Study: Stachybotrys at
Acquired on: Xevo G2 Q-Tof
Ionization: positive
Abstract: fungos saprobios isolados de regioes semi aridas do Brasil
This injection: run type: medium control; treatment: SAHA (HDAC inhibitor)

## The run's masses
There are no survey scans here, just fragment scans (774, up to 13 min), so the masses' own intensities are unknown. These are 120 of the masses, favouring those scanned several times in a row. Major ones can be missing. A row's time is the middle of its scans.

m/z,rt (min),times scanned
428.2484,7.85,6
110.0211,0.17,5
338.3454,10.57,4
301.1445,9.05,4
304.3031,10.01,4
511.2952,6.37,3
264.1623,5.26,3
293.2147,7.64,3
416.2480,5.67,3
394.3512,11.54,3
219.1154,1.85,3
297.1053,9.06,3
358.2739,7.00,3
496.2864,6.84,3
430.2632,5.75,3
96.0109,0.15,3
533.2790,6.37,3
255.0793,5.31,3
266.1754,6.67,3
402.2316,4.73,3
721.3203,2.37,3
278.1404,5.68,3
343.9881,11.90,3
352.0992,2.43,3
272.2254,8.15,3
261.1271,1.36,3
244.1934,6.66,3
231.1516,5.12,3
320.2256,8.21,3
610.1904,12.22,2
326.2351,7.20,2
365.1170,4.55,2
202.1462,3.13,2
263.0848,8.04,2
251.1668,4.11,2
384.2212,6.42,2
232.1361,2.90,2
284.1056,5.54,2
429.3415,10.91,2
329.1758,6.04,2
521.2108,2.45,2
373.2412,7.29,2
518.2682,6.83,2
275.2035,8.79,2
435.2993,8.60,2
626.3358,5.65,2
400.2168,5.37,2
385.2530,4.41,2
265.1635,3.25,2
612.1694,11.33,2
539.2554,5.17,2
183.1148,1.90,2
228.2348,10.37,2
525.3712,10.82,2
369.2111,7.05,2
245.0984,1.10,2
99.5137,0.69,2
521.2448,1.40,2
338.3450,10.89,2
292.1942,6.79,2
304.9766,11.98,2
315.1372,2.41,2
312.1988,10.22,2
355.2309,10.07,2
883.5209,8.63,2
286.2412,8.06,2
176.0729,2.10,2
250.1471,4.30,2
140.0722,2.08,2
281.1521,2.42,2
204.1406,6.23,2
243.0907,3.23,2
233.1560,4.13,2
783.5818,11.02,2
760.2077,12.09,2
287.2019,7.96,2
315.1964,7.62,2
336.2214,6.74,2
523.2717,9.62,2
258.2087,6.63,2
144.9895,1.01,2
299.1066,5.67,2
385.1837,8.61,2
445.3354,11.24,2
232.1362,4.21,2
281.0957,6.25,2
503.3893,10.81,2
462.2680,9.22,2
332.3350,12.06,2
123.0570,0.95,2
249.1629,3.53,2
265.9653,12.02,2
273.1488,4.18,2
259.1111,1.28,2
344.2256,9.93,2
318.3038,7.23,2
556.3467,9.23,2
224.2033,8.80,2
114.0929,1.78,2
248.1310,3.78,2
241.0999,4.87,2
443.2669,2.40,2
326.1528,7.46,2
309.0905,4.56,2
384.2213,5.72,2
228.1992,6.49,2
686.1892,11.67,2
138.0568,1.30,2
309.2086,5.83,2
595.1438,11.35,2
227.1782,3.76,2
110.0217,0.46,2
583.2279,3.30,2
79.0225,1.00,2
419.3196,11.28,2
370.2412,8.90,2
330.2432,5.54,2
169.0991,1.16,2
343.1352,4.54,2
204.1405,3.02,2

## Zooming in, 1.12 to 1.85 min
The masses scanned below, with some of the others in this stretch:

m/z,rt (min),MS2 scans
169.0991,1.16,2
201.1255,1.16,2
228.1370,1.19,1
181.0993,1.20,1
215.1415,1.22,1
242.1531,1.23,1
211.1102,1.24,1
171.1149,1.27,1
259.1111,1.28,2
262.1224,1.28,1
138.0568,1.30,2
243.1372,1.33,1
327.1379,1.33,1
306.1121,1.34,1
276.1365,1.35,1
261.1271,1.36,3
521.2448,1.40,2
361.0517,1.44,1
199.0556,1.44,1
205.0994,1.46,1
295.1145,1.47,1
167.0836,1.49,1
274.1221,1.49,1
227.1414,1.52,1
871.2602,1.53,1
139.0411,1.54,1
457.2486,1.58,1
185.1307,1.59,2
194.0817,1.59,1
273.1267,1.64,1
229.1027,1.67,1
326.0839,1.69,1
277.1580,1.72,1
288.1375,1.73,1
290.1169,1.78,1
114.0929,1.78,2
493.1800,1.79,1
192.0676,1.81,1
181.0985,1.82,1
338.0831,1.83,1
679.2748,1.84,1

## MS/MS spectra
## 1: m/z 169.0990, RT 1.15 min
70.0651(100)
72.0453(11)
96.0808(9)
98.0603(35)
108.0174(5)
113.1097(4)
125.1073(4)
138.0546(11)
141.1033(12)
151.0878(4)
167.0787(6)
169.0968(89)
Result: Ion formula C8H13N2O2+; adduct and structure open. Estimated probability 1.00. Likely class: Carboxylic acids and derivatives. May be an in-source fragment.

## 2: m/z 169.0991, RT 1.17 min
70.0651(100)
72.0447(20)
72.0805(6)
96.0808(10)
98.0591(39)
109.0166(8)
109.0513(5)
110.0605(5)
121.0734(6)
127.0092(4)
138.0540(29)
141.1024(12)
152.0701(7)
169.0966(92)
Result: Ion formula C8H13N2O2+; adduct and structure open. May be an in-source fragment. Estimated probability 0.92.

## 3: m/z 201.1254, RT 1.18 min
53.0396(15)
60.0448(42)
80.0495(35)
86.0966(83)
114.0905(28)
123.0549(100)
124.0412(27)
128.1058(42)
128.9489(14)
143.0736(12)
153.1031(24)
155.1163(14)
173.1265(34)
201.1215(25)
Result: Likely formula C9H16N2O3 ([M+H]+, ion C9H17N2O3+). Estimated probability 0.94.
Possible structures for C9H16N2O3 [M+H]+ (probability): CC(C)CC1N=C(O)C(CO)N=C1O 0.44; Cyclo-(Ile-Ser), CCC(C)C1NC(=O)C(CO)NC1=O 0.22; not listed 0.34

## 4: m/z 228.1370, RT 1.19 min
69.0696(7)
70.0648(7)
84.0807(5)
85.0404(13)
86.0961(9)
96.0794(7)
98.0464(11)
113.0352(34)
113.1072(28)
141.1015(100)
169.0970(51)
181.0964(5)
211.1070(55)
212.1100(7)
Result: Likely formula C10H17N3O3 ([M+H]+, ion C10H18N3O3+). Estimated probability 0.87. Likely class: Carboxylic acids and derivatives.
Possible structures for C10H17N3O3 [M+H]+ (probability): Cordycedipeptide A, CCC(C)C1NC(=O)C(CC(N)=O)NC1=O 0.39; CC(C)CC1NC(=O)C(CC(N)=O)NC1=O 0.20; not listed 0.41

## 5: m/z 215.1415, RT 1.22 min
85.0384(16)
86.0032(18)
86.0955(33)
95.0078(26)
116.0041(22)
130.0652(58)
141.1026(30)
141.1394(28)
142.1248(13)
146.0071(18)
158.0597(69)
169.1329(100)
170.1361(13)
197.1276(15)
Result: Likely formula C10H18N2O3 ([M+H]+, ion C10H19N2O3+). Estimated probability 0.94.
Possible structures for C10H18N2O3 [M+H]+ (probability): CC(C)CC1NC(=O)C(C(C)O)NC1=O 0.07; CC(C)CC1NC(C(C)C(=O)O)NC1=O 0.04; 3-butan-2-yl-6-(1-hydroxyethyl)piperazine-2,5-dione, CCC(C)C1NC(=O)C(C(C)O)NC1=O (in silico) 0.03; not listed 0.86

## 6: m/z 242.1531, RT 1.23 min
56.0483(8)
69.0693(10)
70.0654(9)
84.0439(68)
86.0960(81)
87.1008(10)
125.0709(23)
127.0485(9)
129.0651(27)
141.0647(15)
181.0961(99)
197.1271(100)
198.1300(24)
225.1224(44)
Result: Ion formula C11H20N3O3+; adduct and structure open. Estimated probability 1.00. Likely class: Carboxylic acids and derivatives.
Possible structures for C11H19N3O3 [M+H]+ (probability): CC(C)CC1NC(=O)C(CCC(N)=O)NC1=O 0.50; CC(C)CC(NC(=O)C1CCC(=O)N1)C(N)=O 0.14; not listed 0.36

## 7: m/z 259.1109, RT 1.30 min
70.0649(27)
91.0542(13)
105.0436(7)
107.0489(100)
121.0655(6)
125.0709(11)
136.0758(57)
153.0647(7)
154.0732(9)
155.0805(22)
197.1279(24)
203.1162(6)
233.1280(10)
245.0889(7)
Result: Ion formula C14H15N2O3+; adduct and structure open. Estimated probability 0.99. Likely class: Carboxylic acids and derivatives.
Possible structures (probability): O=C1NC(Cc2ccc(O)cc2)C(=O)N2CCC=C12 as [M+H]+ 0.11; O=C1C(Cc2ccc(O)cc2)NC(=O)C2(O)CCCN12 as [M+H-H2O]+ (in silico) 0.04; not listed 0.85

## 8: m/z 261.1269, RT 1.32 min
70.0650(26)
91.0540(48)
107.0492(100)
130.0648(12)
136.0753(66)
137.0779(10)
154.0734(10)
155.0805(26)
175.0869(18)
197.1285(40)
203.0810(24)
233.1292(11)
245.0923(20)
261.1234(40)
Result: Ion formula C14H17N2O3+; adduct and structure open. May be an in-source fragment. Estimated probability 1.00.

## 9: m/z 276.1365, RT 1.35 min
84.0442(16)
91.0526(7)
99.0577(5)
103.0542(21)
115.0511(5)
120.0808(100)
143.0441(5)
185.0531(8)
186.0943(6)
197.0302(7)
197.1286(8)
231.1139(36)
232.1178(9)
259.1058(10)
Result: Precursor loses NH3 to 259.1058. Tentatively Cyclo(S-Phe-S-Gln), NC(=O)CCC1NC(=O)C(Cc2ccccc2)NC1=O or a related isomer (C14H17N3O3, [M+H]+). Estimated probability 0.68. Likely class: Carboxylic acids and derivatives.

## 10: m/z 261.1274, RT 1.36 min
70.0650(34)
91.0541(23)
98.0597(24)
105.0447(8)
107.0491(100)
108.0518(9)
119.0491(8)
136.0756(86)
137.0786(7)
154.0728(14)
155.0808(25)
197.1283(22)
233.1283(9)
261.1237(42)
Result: Ion formula C14H17N2O3+; adduct and structure open. May be an in-source fragment. Estimated probability 1.00.

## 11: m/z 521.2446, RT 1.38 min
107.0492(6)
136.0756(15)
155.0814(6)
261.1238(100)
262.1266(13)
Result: Ion formula C28H33N4O6+; adduct and structure open. Estimated probability 1.00. Likely class: Carboxylic acids and derivatives.

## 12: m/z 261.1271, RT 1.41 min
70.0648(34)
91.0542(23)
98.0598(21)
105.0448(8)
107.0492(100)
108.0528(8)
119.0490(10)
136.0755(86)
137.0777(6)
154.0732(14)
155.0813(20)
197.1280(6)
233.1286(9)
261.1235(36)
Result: Ion formula C14H17N2O3+; adduct and structure open. Estimated probability 1.00. Likely class: Carboxylic acids and derivatives. May be an in-source fragment.

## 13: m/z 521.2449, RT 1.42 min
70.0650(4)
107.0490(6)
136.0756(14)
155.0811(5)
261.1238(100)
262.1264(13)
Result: Ion formula C28H33N4O6+; adduct and structure open. Estimated probability 1.00. Likely class: Carboxylic acids and derivatives.

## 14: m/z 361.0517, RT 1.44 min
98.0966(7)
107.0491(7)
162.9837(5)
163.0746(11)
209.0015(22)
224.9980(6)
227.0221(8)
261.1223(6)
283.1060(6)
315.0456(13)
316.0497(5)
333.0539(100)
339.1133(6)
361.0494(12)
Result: Precursor loses CO to 333.0539. Tentative composition C16H13N2O6S+. Estimated probability 0.59.

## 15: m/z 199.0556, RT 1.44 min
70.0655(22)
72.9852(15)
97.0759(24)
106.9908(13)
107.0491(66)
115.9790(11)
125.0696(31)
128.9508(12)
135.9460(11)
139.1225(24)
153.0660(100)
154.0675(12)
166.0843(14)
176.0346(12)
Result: Tentative composition C8H11N2O2S+. Estimated probability 0.68.

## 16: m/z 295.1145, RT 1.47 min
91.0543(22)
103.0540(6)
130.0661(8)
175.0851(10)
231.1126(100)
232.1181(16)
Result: Likely formula C14H18N2O3S ([M+H]+, ion C14H19N2O3S+). Estimated probability 0.95.

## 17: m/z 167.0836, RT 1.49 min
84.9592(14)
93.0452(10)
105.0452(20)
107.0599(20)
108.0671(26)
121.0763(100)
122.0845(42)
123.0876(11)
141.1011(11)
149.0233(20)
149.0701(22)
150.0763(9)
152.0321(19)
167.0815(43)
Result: Likely formula C8H10N2O2 ([M+H]+, ion C8H11N2O2+). Estimated probability 0.91.

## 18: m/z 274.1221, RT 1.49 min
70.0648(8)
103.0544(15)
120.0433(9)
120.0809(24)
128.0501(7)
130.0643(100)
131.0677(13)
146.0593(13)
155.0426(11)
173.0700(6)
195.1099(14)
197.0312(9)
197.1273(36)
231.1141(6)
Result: Small ions: 130.0643 C9H8N+, 128.0501 C9H6N+, 120.0809 C8H10N+, 103.0544 C8H7+, 70.0648 C4H8N+. No confident formula. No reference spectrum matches.

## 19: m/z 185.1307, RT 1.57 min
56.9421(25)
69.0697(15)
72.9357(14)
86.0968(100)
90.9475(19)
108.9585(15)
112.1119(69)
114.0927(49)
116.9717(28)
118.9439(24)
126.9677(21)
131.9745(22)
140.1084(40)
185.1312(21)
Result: Likely formula C9H16N2O2 ([M+H]+, ion C9H17N2O2+).

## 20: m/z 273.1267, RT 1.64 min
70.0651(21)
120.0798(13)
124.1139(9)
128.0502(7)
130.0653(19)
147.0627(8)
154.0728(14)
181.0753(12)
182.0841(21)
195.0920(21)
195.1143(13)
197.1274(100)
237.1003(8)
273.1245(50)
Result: Tentative composition C15H17N2O3+. Estimated probability 0.61.

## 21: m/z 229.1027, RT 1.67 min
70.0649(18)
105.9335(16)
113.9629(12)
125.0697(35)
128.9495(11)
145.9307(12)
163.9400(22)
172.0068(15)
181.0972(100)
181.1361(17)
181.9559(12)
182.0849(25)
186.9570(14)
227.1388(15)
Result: Precursor loses CH4S to 181.0972. Tentative composition C10H17N2O2S+. Some main peaks are unassigned, so the spectrum may be mixed.

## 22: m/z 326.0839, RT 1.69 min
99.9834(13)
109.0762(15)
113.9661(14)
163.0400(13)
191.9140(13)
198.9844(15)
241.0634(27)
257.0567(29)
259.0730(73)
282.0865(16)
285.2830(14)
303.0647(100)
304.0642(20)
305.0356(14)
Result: Small ions: 109.0762 C6H9N2+. No confident formula. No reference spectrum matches.

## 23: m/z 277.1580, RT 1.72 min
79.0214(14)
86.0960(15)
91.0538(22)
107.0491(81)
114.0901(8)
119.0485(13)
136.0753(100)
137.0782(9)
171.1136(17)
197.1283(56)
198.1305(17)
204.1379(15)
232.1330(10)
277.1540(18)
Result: Ion formula C15H21N2O3+; adduct and structure open. Estimated probability 0.99. Likely class: Carboxylic acids and derivatives.

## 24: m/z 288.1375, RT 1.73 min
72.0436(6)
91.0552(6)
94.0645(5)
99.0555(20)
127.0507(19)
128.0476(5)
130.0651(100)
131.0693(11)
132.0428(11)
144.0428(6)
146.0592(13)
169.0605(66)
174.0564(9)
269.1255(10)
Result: Small ions: 130.0651 C9H8N+, 99.0555 C4H7N2O+, 94.0645 C6H8N+, 72.0436 C3H6NO+. Tentative formulas, best first: C15H18N3O3+ 0.45. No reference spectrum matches.

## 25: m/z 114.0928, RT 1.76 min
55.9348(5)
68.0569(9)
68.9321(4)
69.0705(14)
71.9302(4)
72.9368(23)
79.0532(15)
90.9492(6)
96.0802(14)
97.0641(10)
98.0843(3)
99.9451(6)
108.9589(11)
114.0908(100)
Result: Precursor loses NH3 to 97.0641, H2O to 96.0802, CH3NO to 69.0705. Ion formula C6H12NO+; adduct and structure open.

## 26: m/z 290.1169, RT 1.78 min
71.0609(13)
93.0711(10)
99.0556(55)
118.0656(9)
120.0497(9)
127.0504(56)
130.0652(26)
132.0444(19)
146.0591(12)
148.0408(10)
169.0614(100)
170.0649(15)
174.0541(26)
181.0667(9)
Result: Small ions: 130.0652 C9H8N+, 118.0656 C8H8N+, 99.0556 C4H7N2O+, 71.0609 C3H7N2+. Tentative formulas, best first: C14H16N3O4+ 0.34. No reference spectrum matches.

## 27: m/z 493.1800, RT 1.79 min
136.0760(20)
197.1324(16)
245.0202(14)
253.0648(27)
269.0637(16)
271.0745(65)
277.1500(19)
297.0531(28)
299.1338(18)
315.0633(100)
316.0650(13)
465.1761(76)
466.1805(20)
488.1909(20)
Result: Small ions: 136.0760 C8H10NO+. No confident formula. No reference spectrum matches.

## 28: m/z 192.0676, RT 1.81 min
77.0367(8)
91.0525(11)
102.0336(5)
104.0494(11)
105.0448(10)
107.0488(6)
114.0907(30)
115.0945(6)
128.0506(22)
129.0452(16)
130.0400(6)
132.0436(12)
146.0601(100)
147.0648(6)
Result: Precursor loses CH2O2 to 146.0601, C2H4O2 to 132.0436, CH2O2 + H2O to 128.0506. Likely formula C10H9NO3 ([M+H]+, ion C10H10NO3+). Estimated probability 0.84.

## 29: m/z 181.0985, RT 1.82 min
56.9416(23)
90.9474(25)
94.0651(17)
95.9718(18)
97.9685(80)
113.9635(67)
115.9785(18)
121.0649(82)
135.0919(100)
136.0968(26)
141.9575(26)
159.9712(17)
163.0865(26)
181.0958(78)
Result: Precursor loses H2O to 163.0865, CH2O2 to 135.0919. Ion formula C9H13N2O2+; adduct and structure open.

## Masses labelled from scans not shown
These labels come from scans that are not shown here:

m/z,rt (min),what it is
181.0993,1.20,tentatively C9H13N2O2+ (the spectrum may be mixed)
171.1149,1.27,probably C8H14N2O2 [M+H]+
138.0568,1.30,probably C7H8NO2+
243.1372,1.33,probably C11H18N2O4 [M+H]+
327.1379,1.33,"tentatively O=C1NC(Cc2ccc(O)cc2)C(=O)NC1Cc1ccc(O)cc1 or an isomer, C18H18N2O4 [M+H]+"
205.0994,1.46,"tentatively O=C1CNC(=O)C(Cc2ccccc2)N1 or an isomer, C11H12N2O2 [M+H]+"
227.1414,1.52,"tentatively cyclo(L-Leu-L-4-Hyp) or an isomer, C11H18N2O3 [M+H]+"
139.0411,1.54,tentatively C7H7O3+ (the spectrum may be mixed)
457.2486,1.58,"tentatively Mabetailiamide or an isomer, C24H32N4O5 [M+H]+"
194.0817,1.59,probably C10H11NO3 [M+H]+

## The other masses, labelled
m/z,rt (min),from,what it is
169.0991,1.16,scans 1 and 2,C8H13N2O2+
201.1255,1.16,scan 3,probably C9H16N2O3 [M+H]+
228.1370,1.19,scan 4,probably C10H17N3O3 [M+H]+
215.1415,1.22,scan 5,probably C10H18N2O3 [M+H]+
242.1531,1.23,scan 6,C11H20N3O3+
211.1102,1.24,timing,probably [M+H-NH3]+ of the molecule that gives 228.1370 (C10H17N3O3)
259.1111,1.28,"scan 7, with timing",probably [M+H-NH3]+ of the molecule that gives 276.1365 (tentatively Cyclo(S-Phe-S-Gln) or an isomer)
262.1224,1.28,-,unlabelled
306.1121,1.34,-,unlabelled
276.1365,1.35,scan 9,"tentatively Cyclo(S-Phe-S-Gln) or an isomer, C14H17N3O3 [M+H]+"
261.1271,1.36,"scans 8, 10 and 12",C14H17N2O3+
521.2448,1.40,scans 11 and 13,C28H33N4O6+
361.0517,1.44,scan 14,tentatively C16H13N2O6S+
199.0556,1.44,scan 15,tentatively C8H11N2O2S+
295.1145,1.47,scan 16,probably C14H18N2O3S [M+H]+
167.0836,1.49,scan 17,probably C8H10N2O2 [M+H]+
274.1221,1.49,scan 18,unlabelled
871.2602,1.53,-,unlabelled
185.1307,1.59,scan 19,probably C9H16N2O2 [M+H]+
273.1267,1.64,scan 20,tentatively C15H17N2O3+
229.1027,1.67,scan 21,tentatively C10H17N2O2S+ (the spectrum may be mixed)
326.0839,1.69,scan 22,unlabelled
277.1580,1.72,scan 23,C15H21N2O3+
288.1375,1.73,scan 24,unlabelled
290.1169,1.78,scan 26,unlabelled
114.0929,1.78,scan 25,probably C6H12NO+
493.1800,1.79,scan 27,unlabelled
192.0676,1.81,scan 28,probably C10H9NO3 [M+H]+
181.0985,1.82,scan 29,probably C9H13N2O2+
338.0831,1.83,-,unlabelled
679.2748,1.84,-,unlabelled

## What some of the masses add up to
- At 1.19 min, 2 masses probably come from one molecule, C10H17N3O3: 228.1370 [M+H]+ and 211.1102 [M+H-NH3]+.
- At 1.35 min, 2 masses probably come from one molecule, tentatively Cyclo(S-Phe-S-Gln) or an isomer (C14H17N3O3): 276.1365 [M+H]+ and 259.1111 [M+H-NH3]+.